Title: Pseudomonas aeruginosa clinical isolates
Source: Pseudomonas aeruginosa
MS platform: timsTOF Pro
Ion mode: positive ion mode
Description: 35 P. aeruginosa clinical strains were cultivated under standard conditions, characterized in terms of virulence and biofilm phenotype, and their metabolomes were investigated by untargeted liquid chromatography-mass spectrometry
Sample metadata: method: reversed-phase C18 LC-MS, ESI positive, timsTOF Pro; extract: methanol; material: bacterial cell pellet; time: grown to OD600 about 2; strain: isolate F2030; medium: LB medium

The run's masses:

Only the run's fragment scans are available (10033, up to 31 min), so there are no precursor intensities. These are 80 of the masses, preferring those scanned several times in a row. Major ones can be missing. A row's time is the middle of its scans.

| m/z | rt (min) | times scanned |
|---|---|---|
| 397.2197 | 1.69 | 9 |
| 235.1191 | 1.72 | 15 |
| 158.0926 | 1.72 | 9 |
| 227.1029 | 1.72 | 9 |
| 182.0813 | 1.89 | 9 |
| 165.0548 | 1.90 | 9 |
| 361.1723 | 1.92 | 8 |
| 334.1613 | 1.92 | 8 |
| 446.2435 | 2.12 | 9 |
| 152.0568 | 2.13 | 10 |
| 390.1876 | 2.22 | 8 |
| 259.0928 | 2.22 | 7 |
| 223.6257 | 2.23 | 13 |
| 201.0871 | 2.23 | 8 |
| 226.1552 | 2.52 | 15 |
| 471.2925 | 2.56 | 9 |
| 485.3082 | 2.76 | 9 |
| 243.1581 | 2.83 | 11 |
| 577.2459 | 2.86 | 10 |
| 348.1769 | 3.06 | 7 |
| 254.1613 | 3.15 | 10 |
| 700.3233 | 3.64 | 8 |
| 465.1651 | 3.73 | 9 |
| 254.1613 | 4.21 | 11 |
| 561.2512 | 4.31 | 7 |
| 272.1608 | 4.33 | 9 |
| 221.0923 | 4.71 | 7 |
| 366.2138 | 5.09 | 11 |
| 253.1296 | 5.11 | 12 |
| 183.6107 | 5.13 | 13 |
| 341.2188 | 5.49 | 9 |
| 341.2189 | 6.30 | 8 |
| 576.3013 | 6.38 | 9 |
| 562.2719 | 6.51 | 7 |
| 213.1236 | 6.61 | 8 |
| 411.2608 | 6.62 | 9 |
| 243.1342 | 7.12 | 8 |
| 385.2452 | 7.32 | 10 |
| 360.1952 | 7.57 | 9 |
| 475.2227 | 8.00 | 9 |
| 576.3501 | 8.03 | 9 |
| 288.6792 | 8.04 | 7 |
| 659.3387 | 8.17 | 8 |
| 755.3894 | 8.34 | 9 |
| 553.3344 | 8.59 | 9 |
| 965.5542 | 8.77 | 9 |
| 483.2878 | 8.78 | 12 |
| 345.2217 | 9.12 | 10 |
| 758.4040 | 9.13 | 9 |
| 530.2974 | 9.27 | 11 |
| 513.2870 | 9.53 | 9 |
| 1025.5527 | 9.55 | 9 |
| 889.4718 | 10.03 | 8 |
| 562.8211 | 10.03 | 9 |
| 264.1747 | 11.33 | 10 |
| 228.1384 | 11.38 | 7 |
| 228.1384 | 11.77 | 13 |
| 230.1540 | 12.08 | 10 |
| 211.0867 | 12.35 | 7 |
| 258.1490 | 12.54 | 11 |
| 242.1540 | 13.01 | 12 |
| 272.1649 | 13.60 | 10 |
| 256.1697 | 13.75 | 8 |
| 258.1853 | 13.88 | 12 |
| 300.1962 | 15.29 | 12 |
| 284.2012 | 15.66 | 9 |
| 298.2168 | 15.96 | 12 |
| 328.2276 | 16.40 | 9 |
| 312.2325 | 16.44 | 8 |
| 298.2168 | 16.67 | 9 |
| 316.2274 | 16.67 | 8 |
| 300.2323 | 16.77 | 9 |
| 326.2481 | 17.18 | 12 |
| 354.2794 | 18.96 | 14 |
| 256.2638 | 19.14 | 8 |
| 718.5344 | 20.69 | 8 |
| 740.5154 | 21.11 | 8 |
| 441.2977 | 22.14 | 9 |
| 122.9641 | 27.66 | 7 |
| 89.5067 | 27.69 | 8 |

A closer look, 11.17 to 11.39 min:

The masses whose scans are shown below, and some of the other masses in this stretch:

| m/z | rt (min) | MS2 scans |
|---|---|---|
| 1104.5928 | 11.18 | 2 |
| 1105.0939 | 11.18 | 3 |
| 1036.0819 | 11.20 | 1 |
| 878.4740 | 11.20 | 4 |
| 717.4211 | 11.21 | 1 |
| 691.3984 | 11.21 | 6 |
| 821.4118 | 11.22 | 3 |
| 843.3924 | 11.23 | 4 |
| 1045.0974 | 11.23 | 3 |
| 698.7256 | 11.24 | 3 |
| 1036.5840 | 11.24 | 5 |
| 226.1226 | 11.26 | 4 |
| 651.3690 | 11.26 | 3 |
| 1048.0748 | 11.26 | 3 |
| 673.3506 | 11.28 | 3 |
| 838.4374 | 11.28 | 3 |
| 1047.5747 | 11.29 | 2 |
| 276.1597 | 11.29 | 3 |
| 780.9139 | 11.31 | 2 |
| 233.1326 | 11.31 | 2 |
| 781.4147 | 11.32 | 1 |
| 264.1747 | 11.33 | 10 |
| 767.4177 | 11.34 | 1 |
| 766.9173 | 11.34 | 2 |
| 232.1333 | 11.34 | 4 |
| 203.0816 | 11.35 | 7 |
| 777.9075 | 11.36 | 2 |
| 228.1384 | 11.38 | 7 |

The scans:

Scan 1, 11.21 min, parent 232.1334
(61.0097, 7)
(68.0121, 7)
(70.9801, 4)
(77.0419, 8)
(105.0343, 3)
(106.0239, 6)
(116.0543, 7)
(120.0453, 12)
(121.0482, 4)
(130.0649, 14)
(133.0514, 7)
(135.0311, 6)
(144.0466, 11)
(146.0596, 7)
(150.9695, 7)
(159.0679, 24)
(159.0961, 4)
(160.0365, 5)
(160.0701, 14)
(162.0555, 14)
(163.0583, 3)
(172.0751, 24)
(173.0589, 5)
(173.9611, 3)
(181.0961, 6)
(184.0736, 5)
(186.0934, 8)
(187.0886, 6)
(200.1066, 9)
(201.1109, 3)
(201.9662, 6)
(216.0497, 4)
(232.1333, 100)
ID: C14H18NO2+; most likely C14H17NO2 as [M+H]+. No structure assigned.

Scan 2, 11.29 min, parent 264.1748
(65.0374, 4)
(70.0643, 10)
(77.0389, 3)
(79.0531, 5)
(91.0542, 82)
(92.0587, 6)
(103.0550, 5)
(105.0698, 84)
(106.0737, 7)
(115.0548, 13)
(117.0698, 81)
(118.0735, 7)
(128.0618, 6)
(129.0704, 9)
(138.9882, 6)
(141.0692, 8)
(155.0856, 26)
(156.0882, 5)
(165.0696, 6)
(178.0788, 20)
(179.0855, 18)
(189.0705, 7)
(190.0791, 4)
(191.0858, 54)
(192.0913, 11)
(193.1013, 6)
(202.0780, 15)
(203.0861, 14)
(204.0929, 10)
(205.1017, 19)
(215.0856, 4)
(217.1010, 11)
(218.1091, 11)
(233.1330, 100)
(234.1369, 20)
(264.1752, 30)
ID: The ion is C19H22N+. Confidence 1.00. Class: Dibenzocycloheptenes.
Peak formulas, by exact mass:
m/z 264.1752 precursor
m/z 233.1330 C18H17+ (CH5N lost)
m/z 218.1091 C17H14+•
m/z 205.1017 C16H13+ (C3H9N lost)
m/z 193.1013 C15H13+ (C4H9N lost)
m/z 191.0858 C15H11+ (C4H11N lost)
m/z 179.0855 C14H11+ (C5H11N lost)
m/z 178.0788 C14H10+•
m/z 165.0696 C13H9+ (C6H13N lost)
m/z 155.0856 C12H11+
m/z 141.0692 C11H9+
m/z 129.0704 C10H9+
m/z 117.0698 C9H9+
m/z 115.0548 C9H7+
m/z 105.0698 C8H9+
m/z 103.0550 C8H7+
m/z 91.0542 C7H7+
m/z 70.0643 C4H8N+

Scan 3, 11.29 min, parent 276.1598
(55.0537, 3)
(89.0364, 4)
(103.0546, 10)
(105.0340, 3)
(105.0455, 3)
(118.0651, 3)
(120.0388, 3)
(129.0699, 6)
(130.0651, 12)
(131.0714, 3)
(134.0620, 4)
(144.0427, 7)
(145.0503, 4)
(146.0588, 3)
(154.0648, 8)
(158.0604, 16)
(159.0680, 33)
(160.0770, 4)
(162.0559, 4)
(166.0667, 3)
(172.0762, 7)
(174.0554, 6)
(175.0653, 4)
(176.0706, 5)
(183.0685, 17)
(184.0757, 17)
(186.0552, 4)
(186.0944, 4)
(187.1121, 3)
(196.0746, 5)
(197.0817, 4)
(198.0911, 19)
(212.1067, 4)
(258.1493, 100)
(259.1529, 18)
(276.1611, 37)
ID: C16H22NO3+; most likely C16H21NO3 as [M+H]+. No structure assigned. Confidence 0.91.
Peak formulas, by exact mass:
m/z 276.1611 precursor
m/z 258.1493 C16H20NO2+ (H2O lost)
m/z 212.1067 C14H14NO+
m/z 198.0911 C13H12NO+
m/z 176.0706 C10H10NO2+
m/z 174.0554 C10H8NO2+
m/z 172.0762 C11H10NO+
m/z 162.0559 C9H8NO2+
m/z 159.0680 C10H9NO+•
m/z 158.0604 C10H8NO+
m/z 130.0651 C9H8N+
m/z 129.0699 C10H9+
m/z 103.0546 C8H7+

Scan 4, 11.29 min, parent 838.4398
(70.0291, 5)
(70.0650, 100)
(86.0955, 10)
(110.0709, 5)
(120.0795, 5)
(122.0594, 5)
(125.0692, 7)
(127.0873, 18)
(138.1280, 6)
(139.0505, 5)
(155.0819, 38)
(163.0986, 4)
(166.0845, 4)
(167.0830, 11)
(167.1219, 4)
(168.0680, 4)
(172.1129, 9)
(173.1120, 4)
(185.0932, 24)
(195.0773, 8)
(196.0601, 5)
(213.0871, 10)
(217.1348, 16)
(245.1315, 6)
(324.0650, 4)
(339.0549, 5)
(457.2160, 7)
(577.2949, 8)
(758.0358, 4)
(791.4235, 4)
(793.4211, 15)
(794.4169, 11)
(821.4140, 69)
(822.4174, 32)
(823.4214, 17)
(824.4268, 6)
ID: Losses from the precursor: NH3 to 821.4140. Low-mass fragments fit 155.0819 C7H11N2O2+, 138.1280 C9H16N+, 127.0873 C6H11N2O+, 110.0709 C5H8N3+, 70.0650 C4H8N+. Often a marker: 70.0650 (proline immonium); isomers are possible. No formula scored well. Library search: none.

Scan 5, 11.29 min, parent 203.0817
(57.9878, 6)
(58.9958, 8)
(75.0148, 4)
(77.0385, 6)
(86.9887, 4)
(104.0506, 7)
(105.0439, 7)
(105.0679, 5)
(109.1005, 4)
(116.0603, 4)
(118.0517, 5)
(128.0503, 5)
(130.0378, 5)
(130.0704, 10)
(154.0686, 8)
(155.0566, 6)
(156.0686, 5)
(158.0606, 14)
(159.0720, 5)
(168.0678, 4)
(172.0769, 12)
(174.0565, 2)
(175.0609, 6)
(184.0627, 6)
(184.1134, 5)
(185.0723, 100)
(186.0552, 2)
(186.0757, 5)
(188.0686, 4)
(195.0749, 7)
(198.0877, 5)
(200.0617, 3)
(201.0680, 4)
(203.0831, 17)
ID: The ion is C11H11N2O2+.

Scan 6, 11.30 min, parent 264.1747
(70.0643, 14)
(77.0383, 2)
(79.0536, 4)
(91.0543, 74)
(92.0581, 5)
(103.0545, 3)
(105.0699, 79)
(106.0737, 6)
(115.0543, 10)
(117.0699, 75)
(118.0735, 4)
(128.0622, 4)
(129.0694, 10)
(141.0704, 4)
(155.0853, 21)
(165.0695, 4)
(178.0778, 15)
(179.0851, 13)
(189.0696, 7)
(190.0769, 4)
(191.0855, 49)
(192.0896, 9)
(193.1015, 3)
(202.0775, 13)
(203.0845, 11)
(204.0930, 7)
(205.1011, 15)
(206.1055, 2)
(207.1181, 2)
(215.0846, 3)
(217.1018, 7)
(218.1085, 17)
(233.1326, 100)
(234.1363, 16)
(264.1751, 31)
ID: Likely Nortriptyline, CNCCC=C1c2ccccc2CCc2ccccc21 (C19H21N, [M+H]+). Confidence 0.73.
Ranked candidates for C19H21N [M+H]+:
Nortriptyline, CNCCC=C1c2ccccc2CCc2ccccc21, p=73%
other, p=27%
Peak formulas, by exact mass:
m/z 264.1751 precursor
m/z 233.1326 C18H17+ (CH5N lost)
m/z 218.1085 C17H14+•
m/z 205.1011 C16H13+ (piece *C=C1c2ccccc2CCc2ccccc21)
m/z 191.0855 C15H11+ (C4H11N lost)
m/z 179.0851 C14H11+ (C5H11N lost)
m/z 178.0778 C14H10+•
m/z 165.0695 C13H9+ (C6H13N lost)
m/z 155.0853 C12H11+
m/z 141.0704 C11H9+
m/z 129.0694 C10H9+
m/z 117.0699 C9H9+
m/z 115.0543 C9H7+
m/z 105.0699 C8H9+
m/z 91.0543 C7H7+ benzyl/tropylium
m/z 70.0643 C4H8N+

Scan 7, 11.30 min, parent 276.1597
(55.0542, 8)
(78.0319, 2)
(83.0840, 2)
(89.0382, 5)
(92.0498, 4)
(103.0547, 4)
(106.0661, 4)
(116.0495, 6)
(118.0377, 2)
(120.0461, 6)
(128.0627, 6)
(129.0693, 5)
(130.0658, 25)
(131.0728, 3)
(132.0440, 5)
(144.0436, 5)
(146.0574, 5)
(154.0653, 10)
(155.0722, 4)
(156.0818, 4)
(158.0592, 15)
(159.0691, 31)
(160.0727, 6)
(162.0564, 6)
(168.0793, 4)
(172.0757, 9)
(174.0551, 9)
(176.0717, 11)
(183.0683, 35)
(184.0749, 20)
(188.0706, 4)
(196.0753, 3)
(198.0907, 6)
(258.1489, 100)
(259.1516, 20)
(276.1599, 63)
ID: C16H22NO3+; most likely C16H21NO3 as [M+H]+. No structure assigned. Confidence 0.82.
Peak formulas, by exact mass:
m/z 276.1599 precursor
m/z 258.1489 C16H20NO2+ (H2O lost)
m/z 198.0907 C13H12NO+
m/z 176.0717 C10H10NO2+
m/z 174.0551 C10H8NO2+
m/z 172.0757 C11H10NO+
m/z 158.0592 C10H8NO+
m/z 144.0436 C9H6NO+
m/z 132.0440 C8H6NO+
m/z 130.0658 C9H8N+
m/z 129.0693 C10H9+
m/z 116.0495 C8H6N+
m/z 89.0382 C7H5+
m/z 55.0542 C4H7+

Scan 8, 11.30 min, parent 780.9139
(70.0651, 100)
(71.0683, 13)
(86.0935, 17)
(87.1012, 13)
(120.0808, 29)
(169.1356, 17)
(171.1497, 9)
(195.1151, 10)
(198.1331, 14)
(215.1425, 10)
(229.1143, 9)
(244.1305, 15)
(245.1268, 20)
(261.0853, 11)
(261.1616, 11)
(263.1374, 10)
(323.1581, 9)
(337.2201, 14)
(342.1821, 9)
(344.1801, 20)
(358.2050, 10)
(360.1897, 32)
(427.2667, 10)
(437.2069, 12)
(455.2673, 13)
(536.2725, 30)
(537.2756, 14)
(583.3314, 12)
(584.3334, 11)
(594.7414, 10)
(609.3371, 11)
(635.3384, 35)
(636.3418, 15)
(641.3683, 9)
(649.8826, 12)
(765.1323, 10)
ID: Low-mass fragments fit 171.1497 C9H19N2O+, 120.0808 C8H10N+, 70.0651 C4H8N+. Often a marker: 120.0808 (phenylalanine immonium), 70.0651 (proline immonium); isomers are possible. No formula scored well. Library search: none.

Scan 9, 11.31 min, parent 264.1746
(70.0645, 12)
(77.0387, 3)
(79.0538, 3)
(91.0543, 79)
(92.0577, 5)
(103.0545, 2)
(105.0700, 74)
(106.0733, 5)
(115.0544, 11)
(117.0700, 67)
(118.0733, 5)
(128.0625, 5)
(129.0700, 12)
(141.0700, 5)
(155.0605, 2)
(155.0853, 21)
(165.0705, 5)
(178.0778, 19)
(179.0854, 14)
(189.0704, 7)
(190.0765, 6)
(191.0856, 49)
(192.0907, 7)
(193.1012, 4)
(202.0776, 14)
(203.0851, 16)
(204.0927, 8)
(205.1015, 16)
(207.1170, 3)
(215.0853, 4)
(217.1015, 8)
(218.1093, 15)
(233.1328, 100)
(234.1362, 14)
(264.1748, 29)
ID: Likely Nortriptyline, CNCCC=C1c2ccccc2CCc2ccccc21 (C19H21N, [M+H]+). Confidence 0.73.
Ranked candidates for C19H21N [M+H]+:
Nortriptyline, CNCCC=C1c2ccccc2CCc2ccccc21, p=73%
other, p=27%
Peak formulas, by exact mass:
m/z 264.1748 precursor
m/z 233.1328 C18H17+ (CH5N lost)
m/z 218.1093 C17H14+•
m/z 205.1015 C16H13+ (piece *C=C1c2ccccc2CCc2ccccc21)
m/z 191.0856 C15H11+ (C4H11N lost)
m/z 179.0854 C14H11+ (C5H11N lost)
m/z 178.0778 C14H10+•
m/z 165.0705 C13H9+ (C6H13N lost)
m/z 155.0853 C12H11+
m/z 141.0700 C11H9+
m/z 129.0700 C10H9+
m/z 117.0700 C9H9+
m/z 115.0544 C9H7+
m/z 105.0700 C8H9+
m/z 91.0543 C7H7+ benzyl/tropylium
m/z 70.0645 C4H8N+

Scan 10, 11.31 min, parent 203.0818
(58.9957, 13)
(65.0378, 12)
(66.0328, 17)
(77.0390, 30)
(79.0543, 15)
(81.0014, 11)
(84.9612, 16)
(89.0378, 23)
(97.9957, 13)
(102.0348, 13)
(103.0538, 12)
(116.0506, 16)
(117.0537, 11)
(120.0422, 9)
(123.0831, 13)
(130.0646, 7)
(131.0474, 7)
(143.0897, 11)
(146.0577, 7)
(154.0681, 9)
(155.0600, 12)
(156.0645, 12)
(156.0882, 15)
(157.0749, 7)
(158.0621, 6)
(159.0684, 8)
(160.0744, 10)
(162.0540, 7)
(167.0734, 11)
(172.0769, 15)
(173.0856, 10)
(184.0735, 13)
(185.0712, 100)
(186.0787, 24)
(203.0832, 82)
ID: Losses from the precursor: H2O to 185.0712. Candidate ion formulas, none certain: C11H11N2O2+ 0.93. Assuming C11H11N2O2+: assigned product ions: 185.0712 C11H9N2O+, 155.0600 C10H7N2+, 130.0646 C9H8N+, 103.0538 C8H7+, 102.0348 C7H4N+, 89.0378 C7H5+, 79.0543 C6H7+, 77.0390 C6H5+, 65.0378 C5H5+. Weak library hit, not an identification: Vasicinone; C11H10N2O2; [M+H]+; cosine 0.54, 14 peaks.

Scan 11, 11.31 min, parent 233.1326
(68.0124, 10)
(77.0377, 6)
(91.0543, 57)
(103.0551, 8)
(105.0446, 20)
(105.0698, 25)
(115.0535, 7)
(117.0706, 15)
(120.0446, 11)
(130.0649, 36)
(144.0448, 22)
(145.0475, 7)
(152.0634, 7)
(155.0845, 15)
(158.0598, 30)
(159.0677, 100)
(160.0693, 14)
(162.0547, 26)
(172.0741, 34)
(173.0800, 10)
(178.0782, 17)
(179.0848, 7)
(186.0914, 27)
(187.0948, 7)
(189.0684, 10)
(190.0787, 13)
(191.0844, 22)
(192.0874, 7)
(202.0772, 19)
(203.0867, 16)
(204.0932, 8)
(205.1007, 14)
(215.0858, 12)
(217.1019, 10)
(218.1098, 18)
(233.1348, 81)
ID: Best ion formula, uncertain: C18H17+. This scan alone may not settle the call.

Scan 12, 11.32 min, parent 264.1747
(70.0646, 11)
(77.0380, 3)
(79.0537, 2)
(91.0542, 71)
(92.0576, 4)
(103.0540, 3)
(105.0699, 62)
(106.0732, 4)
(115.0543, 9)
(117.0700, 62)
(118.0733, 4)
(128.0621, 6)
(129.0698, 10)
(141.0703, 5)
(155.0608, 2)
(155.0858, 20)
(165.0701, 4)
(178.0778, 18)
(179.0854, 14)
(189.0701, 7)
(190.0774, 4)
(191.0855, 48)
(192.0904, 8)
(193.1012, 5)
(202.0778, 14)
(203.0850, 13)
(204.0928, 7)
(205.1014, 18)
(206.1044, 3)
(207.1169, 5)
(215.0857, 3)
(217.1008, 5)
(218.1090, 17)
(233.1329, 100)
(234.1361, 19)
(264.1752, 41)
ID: [M+H]+, C19H21N, CNCCC=C1c2ccccc2CCc2ccccc21, Nortriptyline [level 2] A positional isomer or stereoisomer could give the same spectrum.
Peak formulas, by exact mass:
m/z 264.1752 precursor
m/z 233.1329 C18H17+ (CH5N lost)
m/z 218.1090 C17H14+•
m/z 207.1169 C16H15+ (piece *C=C1c2ccccc2CCc2ccccc21)
m/z 205.1014 C16H13+ (piece *C=C1c2ccccc2CCc2ccccc21)
m/z 193.1012 C15H13+ (C4H9N lost)
m/z 191.0855 C15H11+ (C4H11N lost)
m/z 179.0854 C14H11+ (C5H11N lost)
m/z 178.0778 C14H10+•
m/z 165.0701 C13H9+ (C6H13N lost)
m/z 155.0858 C12H11+
m/z 141.0703 C11H9+
m/z 129.0698 C10H9+
m/z 117.0700 C9H9+
m/z 115.0543 C9H7+
m/z 105.0699 C8H9+
m/z 103.0540 C8H7+
m/z 91.0542 C7H7+ benzyl/tropylium
m/z 79.0537 C6H7+
m/z 77.0380 C6H5+ phenyl
m/z 70.0646 C4H8N+

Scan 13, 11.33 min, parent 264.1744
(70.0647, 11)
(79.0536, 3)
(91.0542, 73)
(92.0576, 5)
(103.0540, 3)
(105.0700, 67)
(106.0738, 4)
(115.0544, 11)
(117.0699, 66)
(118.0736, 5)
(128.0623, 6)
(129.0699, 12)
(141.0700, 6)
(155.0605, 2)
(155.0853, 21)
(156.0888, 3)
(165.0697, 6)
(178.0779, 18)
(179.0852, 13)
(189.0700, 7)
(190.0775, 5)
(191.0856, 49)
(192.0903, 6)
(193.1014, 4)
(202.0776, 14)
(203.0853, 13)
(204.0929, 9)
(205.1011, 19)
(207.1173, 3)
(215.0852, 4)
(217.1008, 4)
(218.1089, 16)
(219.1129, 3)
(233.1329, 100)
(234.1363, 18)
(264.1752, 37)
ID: Nortriptyline, C19H21N, [M+H]+, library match (level 2). SMILES CNCCC=C1c2ccccc2CCc2ccccc21 No standard was run, so an isomer is possible.
Peak formulas, by exact mass:
m/z 264.1752 precursor
m/z 233.1329 C18H17+ (CH5N lost)
m/z 218.1089 C17H14+•
m/z 207.1173 C16H15+ (piece *C=C1c2ccccc2CCc2ccccc21)
m/z 205.1011 C16H13+ (piece *C=C1c2ccccc2CCc2ccccc21)
m/z 193.1014 C15H13+ (C4H9N lost)
m/z 191.0856 C15H11+ (C4H11N lost)
m/z 179.0852 C14H11+ (C5H11N lost)
m/z 178.0779 C14H10+•
m/z 165.0697 C13H9+ (C6H13N lost)
m/z 155.0853 C12H11+
m/z 141.0700 C11H9+
m/z 129.0699 C10H9+
m/z 117.0699 C9H9+
m/z 115.0544 C9H7+
m/z 105.0700 C8H9+
m/z 103.0540 C8H7+
m/z 91.0542 C7H7+ benzyl/tropylium
m/z 79.0536 C6H7+
m/z 70.0647 C4H8N+

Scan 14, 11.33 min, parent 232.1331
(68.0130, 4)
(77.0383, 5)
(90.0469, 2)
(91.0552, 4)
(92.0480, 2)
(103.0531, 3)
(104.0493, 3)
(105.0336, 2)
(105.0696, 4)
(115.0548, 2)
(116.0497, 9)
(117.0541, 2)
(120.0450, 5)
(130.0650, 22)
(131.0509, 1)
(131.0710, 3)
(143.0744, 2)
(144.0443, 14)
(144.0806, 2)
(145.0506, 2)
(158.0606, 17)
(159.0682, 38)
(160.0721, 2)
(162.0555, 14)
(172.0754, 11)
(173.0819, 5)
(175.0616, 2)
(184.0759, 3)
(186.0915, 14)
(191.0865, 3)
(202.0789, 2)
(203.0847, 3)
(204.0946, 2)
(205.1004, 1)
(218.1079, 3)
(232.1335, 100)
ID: C14H18NO2+; most likely C14H17NO2 as [M+H]+. No structure assigned. Confidence 0.99. Class: Quinolines and derivatives.
Ranked candidates for C14H17NO2 [M+H]+:
1-hydroxy-2-pentylquinolin-4-one, CCCCCc1cc(=O)c2ccccc2n1O, p=33%
other, p=67%
Peak formulas, by exact mass:
m/z 232.1335 precursor
m/z 186.0915 C12H12NO+ (C2H6O lost)
m/z 184.0759 C12H10NO+
m/z 172.0754 C11H10NO+ (C3H8O lost)
m/z 162.0555 C9H8NO2+ (C5H10 lost)
m/z 159.0682 C10H9NO+•
m/z 158.0606 C10H8NO+ (C4H10O lost)
m/z 144.0806 C10H10N+ (C4H8O2 lost)
m/z 144.0443 C9H6NO+ (C5H12O lost)
m/z 130.0650 C9H8N+
m/z 120.0450 C7H6NO+
m/z 116.0497 C8H6N+
m/z 115.0548 C9H7+
m/z 105.0696 C8H9+
m/z 105.0336 C7H5O+
m/z 104.0493 C7H6N+
m/z 91.0552 C7H7+
m/z 77.0383 C6H5+
m/z 68.0130 C3H2NO+

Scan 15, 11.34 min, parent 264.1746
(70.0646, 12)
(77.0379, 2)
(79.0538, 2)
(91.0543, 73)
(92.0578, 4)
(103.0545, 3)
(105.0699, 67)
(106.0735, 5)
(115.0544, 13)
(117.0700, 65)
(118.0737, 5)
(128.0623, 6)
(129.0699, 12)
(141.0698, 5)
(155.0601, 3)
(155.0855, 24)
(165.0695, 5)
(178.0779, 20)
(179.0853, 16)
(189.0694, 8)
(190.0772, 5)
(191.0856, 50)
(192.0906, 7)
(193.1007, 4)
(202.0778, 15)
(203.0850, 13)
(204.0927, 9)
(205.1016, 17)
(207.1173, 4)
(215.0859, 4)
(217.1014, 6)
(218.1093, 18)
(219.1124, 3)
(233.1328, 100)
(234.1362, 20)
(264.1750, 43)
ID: Neutral formula C19H21N ([M+H]+); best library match Nortriptyline, SMILES c1cccc2c1C(=CCCNC)c1ccccc1CC2.
Peak formulas, by exact mass:
m/z 264.1750 precursor
m/z 233.1328 C18H17+ (CH5N lost)
m/z 218.1093 C17H14+•
m/z 207.1173 C16H15+ (piece *C=C1c2ccccc2CCc2ccccc21)
m/z 205.1016 C16H13+ (piece *C=C1c2ccccc2CCc2ccccc21)
m/z 193.1007 C15H13+ (C4H9N lost)
m/z 191.0856 C15H11+ (C4H11N lost)
m/z 179.0853 C14H11+ (C5H11N lost)
m/z 178.0779 C14H10+•
m/z 165.0695 C13H9+ (C6H13N lost)
m/z 155.0855 C12H11+
m/z 141.0698 C11H9+
m/z 129.0699 C10H9+
m/z 117.0700 C9H9+
m/z 115.0544 C9H7+
m/z 105.0699 C8H9+
m/z 103.0545 C8H7+
m/z 91.0543 C7H7+ benzyl/tropylium
m/z 79.0538 C6H7+
m/z 77.0379 C6H5+ phenyl
m/z 70.0646 C4H8N+

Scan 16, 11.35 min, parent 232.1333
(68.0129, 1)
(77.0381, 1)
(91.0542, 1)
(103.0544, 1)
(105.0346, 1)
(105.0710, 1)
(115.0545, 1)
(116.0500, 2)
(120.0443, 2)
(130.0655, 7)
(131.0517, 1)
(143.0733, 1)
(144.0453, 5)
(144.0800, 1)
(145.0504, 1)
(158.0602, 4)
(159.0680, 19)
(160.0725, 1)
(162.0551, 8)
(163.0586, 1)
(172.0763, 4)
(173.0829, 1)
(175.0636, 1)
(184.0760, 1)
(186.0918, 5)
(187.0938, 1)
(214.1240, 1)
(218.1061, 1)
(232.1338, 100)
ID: C14H18NO2+; most likely C14H17NO2 as [M+H]+. No structure assigned. Confidence 0.99.
Ranked candidates for C14H17NO2 [M+H]+:
1-hydroxy-2-pentylquinolin-4-one, CCCCCc1cc(=O)c2ccccc2n1O, p=33%
other, p=67%
Peak formulas, by exact mass:
m/z 232.1338 precursor
m/z 186.0918 C12H12NO+ (C2H6O lost)
m/z 172.0763 C11H10NO+ (C3H8O lost)
m/z 162.0551 C9H8NO2+ (C5H10 lost)
m/z 159.0680 C10H9NO+•
m/z 158.0602 C10H8NO+ (C4H10O lost)
m/z 144.0453 C9H6NO+ (C5H12O lost)
m/z 130.0655 C9H8N+
m/z 120.0443 C7H6NO+
m/z 116.0500 C8H6N+
m/z 103.0544 C8H7+
m/z 91.0542 C7H7+
m/z 77.0381 C6H5+

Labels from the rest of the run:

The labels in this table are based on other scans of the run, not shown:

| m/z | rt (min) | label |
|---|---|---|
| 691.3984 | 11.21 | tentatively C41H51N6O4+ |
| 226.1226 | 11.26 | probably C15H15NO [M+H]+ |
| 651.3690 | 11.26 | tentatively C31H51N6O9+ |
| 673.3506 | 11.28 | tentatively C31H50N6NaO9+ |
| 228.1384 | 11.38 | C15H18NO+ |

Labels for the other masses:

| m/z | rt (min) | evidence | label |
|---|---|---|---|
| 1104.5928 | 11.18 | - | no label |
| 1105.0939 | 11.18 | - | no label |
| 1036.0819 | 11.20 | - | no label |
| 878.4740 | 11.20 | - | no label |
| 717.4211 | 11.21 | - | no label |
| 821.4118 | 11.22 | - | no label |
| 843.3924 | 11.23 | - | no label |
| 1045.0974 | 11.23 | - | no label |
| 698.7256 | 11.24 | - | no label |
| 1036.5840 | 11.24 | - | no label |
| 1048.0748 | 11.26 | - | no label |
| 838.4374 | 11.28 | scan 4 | no label |
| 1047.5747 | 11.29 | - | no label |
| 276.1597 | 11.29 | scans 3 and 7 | probably C16H21NO3 [M+H]+ |
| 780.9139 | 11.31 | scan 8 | no label |
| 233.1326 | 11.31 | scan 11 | tentatively C18H17+ |
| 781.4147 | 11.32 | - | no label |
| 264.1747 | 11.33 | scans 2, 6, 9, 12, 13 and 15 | likely Nortriptyline, C19H21N [M+H]+ |
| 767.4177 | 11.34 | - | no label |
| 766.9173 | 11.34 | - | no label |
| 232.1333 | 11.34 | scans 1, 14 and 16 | probably C14H17NO2 [M+H]+ |
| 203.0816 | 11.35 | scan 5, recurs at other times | probably C11H11N2O2+ (perhaps background, or a peak's tail) |
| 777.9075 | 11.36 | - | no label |